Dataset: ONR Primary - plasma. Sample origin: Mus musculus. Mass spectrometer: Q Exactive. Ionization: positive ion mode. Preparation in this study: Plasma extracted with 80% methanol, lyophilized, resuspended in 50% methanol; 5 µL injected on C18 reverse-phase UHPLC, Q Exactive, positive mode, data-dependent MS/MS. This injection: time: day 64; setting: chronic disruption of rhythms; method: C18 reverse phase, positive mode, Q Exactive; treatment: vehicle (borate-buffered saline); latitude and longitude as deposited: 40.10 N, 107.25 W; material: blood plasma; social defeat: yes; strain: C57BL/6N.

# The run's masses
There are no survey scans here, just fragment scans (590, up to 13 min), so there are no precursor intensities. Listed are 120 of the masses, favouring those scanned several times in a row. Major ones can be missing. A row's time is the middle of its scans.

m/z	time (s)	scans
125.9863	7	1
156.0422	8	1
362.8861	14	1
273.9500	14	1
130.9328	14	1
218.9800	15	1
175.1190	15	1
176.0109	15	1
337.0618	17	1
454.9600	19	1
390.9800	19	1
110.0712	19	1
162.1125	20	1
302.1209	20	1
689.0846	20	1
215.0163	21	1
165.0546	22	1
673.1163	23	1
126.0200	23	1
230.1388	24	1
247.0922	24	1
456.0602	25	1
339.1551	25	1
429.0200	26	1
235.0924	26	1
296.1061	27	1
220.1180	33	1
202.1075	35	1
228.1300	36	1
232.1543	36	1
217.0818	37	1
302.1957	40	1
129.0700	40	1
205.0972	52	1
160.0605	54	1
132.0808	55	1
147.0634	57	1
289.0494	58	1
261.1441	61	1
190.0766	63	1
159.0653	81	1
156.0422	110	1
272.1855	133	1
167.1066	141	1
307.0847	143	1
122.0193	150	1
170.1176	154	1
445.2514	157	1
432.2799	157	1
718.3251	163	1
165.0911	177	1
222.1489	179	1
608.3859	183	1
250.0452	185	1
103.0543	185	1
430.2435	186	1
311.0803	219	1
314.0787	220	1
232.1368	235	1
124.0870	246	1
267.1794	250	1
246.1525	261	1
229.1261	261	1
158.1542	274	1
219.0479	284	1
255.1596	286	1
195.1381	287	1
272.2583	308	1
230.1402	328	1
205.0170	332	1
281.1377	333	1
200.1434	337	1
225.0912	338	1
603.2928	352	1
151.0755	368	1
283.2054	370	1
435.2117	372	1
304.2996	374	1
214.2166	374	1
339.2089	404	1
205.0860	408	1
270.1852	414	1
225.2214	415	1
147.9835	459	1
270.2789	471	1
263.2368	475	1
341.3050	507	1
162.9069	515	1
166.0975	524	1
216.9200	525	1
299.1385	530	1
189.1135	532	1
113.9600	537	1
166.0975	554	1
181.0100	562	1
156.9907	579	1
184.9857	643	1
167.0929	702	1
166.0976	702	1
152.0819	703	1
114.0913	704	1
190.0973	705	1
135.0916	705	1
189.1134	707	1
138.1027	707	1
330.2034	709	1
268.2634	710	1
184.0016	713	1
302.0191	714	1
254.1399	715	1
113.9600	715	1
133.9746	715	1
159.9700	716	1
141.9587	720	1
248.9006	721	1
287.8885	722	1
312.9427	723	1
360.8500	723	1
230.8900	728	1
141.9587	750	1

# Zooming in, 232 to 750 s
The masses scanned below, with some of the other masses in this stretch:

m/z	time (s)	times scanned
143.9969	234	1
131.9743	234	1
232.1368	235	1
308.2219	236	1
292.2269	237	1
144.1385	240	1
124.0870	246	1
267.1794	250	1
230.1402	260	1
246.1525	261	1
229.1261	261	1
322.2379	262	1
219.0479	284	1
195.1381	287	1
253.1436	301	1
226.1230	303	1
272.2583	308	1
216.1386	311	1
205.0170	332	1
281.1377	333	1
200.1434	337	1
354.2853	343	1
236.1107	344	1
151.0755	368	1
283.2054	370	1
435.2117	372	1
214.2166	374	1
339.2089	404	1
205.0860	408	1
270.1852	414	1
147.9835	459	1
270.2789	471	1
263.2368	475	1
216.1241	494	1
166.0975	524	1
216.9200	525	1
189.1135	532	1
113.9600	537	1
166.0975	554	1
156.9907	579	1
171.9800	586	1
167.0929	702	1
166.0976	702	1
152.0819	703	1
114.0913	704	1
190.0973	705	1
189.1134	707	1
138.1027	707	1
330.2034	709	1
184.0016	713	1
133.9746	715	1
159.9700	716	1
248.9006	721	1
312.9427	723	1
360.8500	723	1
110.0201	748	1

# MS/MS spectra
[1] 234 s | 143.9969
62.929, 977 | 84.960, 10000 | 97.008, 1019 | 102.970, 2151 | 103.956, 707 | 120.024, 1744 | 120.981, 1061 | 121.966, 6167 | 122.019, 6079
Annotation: Reads as inorganic or metal-containing ion. This scan alone may not settle the call.

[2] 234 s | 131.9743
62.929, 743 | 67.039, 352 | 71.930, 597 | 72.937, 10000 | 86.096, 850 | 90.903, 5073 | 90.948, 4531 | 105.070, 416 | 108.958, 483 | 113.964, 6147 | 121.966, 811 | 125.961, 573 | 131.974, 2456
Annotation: Reads as inorganic or metal-containing ion.

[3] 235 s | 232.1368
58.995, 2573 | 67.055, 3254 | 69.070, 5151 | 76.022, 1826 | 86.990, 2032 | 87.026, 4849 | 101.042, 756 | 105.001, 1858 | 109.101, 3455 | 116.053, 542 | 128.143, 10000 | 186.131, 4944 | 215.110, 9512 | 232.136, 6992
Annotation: Likely 2-heptyl-1,3-thiazolidine-4-carboxylic acid, CCCCCCCC1NC(C(=O)O)CS1 (C11H21NO2S, [M+H]+). Class: Carboxylic acids and derivatives.
Ranked candidates for C11H21NO2S [M+H]+: 2-heptyl-1,3-thiazolidine-4-carboxylic acid, CCCCCCCC1NC(C(=O)O)CS1: 0.71; 2-heptan-3-yl-1,3-thiazolidine-4-carboxylic acid, CCCCC(CC)C1NC(C(=O)O)CS1: 0.03; not listed: 0.26
Peak formulas, by exact mass: 58.995 = C2H3S+; 67.055 = C5H7+; 69.070 = C5H9+; 76.022 = C2H6NS+; 86.990 = C3H3OS+; 87.026 = C4H7S+; 101.042 = C5H9S+; 105.001 = C3H5O2S+; 109.101 = C8H13+; 116.053 = C5H10NS+; 128.143 = C8H18N+; 186.131 = C10H20NS+; 215.110 = C11H19O2S+; 232.136 = C11H22NO2S+ precursor

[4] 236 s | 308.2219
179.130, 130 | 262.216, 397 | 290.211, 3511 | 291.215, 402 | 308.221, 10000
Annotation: Ion C18H30NO3+, likely [M+H]+ of C18H29NO3; structure open.
Ranked candidates for C18H29NO3 [M+H]+: 1-hydroxy-12-(5-hydroxy-6-methylpyridin-2-yl)dodecan-6-one, Cc1nc(CCCCCCC(=O)CCCCCO)ccc1O: 0.06; 12-(4-hydroxyanilino)dodecanoic acid, O=C(O)CCCCCCCCCCCNc1ccc(O)cc1: 0.04; O=C(O)CC1(CN2CC3(CCCCC3)CC2=O)CCCCC1: 0.03; not listed: 0.87
Peak formulas, by exact mass: 262.216 = C17H28NO+; 290.211 = C18H28NO2+; 308.221 = C18H30NO3+ precursor

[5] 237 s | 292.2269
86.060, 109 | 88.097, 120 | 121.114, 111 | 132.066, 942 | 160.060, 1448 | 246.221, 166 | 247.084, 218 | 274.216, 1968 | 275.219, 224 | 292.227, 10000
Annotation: Best ion formula, uncertain: C18H30NO2+.

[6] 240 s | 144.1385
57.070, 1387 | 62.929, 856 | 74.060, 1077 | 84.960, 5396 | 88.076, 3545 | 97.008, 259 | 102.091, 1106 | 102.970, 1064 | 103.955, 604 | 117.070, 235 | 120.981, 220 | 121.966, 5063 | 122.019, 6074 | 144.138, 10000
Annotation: Ion C8H18NO+, likely [M+H]+ of C8H17NO; structure open.

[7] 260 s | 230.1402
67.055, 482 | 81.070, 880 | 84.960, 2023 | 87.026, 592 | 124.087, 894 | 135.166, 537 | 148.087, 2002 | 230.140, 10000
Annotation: Small ions: 148.087 C8H10N3+, 124.087 C6H10N3+, 81.070 C6H9+, 67.055 C5H7+. Formula: undetermined. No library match.

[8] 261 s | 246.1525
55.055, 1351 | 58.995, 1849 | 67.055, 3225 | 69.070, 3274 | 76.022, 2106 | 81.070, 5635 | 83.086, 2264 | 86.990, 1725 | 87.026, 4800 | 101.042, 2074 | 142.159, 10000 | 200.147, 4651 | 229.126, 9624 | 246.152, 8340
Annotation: Likely 2-octyl-1,3-thiazolidine-4-carboxylic acid, CCCCCCCCC1NC(C(=O)O)CS1 (C12H23NO2S, [M+H]+). Class: Carboxylic acids and derivatives.
Ranked candidates for C12H23NO2S [M+H]+: 2-octyl-1,3-thiazolidine-4-carboxylic acid, CCCCCCCCC1NC(C(=O)O)CS1: 0.70; not listed: 0.30
Peak formulas, by exact mass: 55.055 = C4H7+; 58.995 = C2H3S+; 67.055 = C5H7+; 69.070 = C5H9+; 76.022 = C2H6NS+; 81.070 = C6H9+; 83.086 = C6H11+; 86.990 = C3H3OS+; 87.026 = C4H7S+; 101.042 = C5H9S+; 142.159 = C9H20N+; 200.147 = C11H22NS+; 229.126 = C12H21O2S+; 246.152 = C12H24NO2S+ precursor

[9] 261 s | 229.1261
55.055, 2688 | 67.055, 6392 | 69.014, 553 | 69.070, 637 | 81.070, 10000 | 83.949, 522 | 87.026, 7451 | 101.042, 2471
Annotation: Appears at about the same time as scan 8, and together they fit one molecule, C12H23NO2S, as [M+H]+ there and [M+H-NH3]+ here. That would make the ion C12H21O2S+.
Peak formulas, by exact mass: 55.055 = C4H7+; 67.055 = C5H7+; 69.070 = C5H9+; 81.070 = C6H9+; 87.026 = C4H7S+; 101.042 = C5H9S+

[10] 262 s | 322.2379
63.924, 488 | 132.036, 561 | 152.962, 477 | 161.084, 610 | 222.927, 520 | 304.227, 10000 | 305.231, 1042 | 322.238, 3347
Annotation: Ion formula C19H32NO3+; adduct and structure open.
Ranked candidates for C19H31NO3 [M+H]+: CCCCCCCCC1CCC(O)c2[nH]c(C)c(OC)c(=O)c21: 0.11; CCCCCCCCC1CCCc2[nH]c(CO)c(OC)c(=O)c21: 0.05; not listed: 0.84
Peak formulas, by exact mass: 304.227 = C19H30NO2+; 322.238 = C19H32NO3+ precursor

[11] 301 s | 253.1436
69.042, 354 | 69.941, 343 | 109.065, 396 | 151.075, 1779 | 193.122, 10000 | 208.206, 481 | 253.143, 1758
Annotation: Ion C14H21O4+, likely [M+H]+ of C14H20O4; structure open.
Peak formulas, by exact mass: 151.075 = C9H11O2+; 193.122 = C12H17O2+; 253.143 = C14H21O4+ precursor

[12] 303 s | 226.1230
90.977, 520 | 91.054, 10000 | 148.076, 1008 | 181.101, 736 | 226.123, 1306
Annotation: Ion C15H16NO+, likely [M+H]+ of C15H15NO; structure open.
Ranked candidates for C15H15NO [M+H]+: N,N-dibenzylformamide, O=CN(Cc1ccccc1)Cc1ccccc1: 0.35; N-Benzyl-2-phenylacetamide, O=C(Cc1ccccc1)NCc1ccccc1: 0.12; not listed: 0.53
Peak formulas, by exact mass: 91.054 = C7H7+; 148.076 = C9H10NO+; 181.101 = C14H13+; 226.123 = C15H16NO+ precursor

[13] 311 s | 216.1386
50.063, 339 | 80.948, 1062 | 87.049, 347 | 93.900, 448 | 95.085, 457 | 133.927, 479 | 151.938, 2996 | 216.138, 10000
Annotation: Reads as inorganic or metal-containing ion. This scan alone may not settle the call.

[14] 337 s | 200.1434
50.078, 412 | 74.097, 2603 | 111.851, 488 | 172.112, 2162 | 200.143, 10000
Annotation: Ion C14H18N+, likely [M+H]+ of C14H17N; structure open.
Peak formulas, by exact mass: 74.097 = C4H12N+; 172.112 = C12H14N+; 200.143 = C14H18N+ precursor

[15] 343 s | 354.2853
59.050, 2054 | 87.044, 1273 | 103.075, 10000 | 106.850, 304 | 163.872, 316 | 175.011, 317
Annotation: Ion C17H40NO6+, likely [M+NH4]+ of C17H36O6; structure open. Class: Organooxygen compounds.
Ranked candidates for C17H36O6 [M+NH4]+: CCCCOCCOCCOCOCCOCCOCCCC: 0.42; not listed: 0.58
Peak formulas, by exact mass: 59.050 = C3H7O+; 87.044 = C4H7O2+; 103.075 = C5H11O2+

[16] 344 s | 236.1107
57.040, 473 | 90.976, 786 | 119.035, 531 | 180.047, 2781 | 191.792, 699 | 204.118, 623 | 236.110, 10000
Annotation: Losses from the precursor: C4H8 to 180.047. Tentative formulas, best first: C13H18NOS+ 0.11. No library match.

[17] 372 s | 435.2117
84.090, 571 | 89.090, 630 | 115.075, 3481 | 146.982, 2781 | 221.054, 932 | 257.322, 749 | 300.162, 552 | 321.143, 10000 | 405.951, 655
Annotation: Ion C18H37NaO8P+, likely [M+Na]+ of C18H37O8P; structure open. Class: Organic phosphoric acids and derivatives.
Ranked candidates for C18H37O8P [M+Na]+: bis(2-butoxyethyl) 2-(4-oxobutoxy)ethyl phosphate, CCCCOCCOP(=O)(OCCOCCCC)OCCOCCCC=O: 0.11; CCCCOCCOP(=O)(OCCOCCCC)OCCOC(=O)CCC (in silico): 0.08; CCCCOCCOP(=O)(OCCOCCCC)OCCOC(=O)C(C)C (in silico): 0.03; not listed: 0.78
Peak formulas, by exact mass: 115.075 = C6H11O2+; 146.982 = C2H5NaO4P+; 221.054 = C6H15NaO5P+; 321.143 = C12H27NaO6P+

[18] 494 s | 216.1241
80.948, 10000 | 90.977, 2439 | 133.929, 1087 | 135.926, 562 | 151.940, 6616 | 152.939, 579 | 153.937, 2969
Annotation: Reads as inorganic or metal-containing ion. This scan alone may not settle the call.

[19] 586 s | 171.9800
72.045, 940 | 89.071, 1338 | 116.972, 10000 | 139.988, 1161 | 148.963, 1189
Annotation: Formula: undetermined. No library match.

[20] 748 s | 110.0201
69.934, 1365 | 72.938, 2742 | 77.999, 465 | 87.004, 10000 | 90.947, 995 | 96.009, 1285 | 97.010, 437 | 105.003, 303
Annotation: Reads as inorganic or metal-containing ion. This scan alone may not settle the call.

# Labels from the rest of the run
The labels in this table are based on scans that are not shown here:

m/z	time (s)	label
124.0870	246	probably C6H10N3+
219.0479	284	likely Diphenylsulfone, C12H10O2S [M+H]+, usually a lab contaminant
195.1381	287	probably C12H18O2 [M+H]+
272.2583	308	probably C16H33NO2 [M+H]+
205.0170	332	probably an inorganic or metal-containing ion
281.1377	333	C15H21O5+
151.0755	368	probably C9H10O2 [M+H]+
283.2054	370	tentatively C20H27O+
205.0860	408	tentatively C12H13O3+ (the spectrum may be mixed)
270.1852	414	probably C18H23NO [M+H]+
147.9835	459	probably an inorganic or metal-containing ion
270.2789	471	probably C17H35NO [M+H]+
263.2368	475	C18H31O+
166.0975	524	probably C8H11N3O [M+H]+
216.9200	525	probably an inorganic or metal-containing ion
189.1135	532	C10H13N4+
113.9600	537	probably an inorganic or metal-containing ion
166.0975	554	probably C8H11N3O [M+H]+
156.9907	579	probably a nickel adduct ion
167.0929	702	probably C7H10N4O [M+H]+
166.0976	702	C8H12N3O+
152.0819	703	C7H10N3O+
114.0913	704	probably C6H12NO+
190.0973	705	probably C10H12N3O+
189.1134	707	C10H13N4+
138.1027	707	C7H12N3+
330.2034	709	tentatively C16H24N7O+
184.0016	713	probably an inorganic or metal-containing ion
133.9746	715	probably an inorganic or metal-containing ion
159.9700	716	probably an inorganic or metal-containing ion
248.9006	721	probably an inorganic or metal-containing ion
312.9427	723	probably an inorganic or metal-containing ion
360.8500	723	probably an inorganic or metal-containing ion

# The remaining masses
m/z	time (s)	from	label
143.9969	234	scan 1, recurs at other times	probably an inorganic or metal-containing ion (perhaps background, or a peak's tail)
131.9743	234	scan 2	probably an inorganic or metal-containing ion
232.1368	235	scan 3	likely 2-heptyl-1,3-thiazolidine-4-carboxylic acid, C11H21NO2S [M+H]+
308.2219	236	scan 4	probably C18H29NO3 [M+H]+
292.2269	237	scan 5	tentatively C18H30NO2+
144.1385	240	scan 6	probably C8H17NO [M+H]+
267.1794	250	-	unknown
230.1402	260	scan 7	unknown
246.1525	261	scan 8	likely 2-octyl-1,3-thiazolidine-4-carboxylic acid, C12H23NO2S [M+H]+
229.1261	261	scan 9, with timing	probably [M+H-NH3]+ of the molecule that gives 246.1525 (likely 2-octyl-1,3-thiazolidine-4-carboxylic acid)
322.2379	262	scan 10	C19H32NO3+
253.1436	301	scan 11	probably C14H20O4 [M+H]+
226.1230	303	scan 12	probably C15H15NO [M+H]+
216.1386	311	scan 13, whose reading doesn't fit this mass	unknown
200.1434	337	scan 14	probably C14H17N [M+H]+
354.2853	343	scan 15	probably C17H36O6 [M+NH4]+
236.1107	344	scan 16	unknown
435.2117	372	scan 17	probably C18H37O8P [M+Na]+
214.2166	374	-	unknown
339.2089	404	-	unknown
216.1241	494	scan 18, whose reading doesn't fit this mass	unknown
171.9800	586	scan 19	unknown
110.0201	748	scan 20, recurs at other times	probably an inorganic or metal-containing ion (perhaps background, or a peak's tail)

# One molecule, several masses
- At 261 s, 2 masses probably come from one molecule, likely 2-octyl-1,3-thiazolidine-4-carboxylic acid (C12H23NO2S): 246.1525 [M+H]+ and 229.1261 [M+H-NH3]+.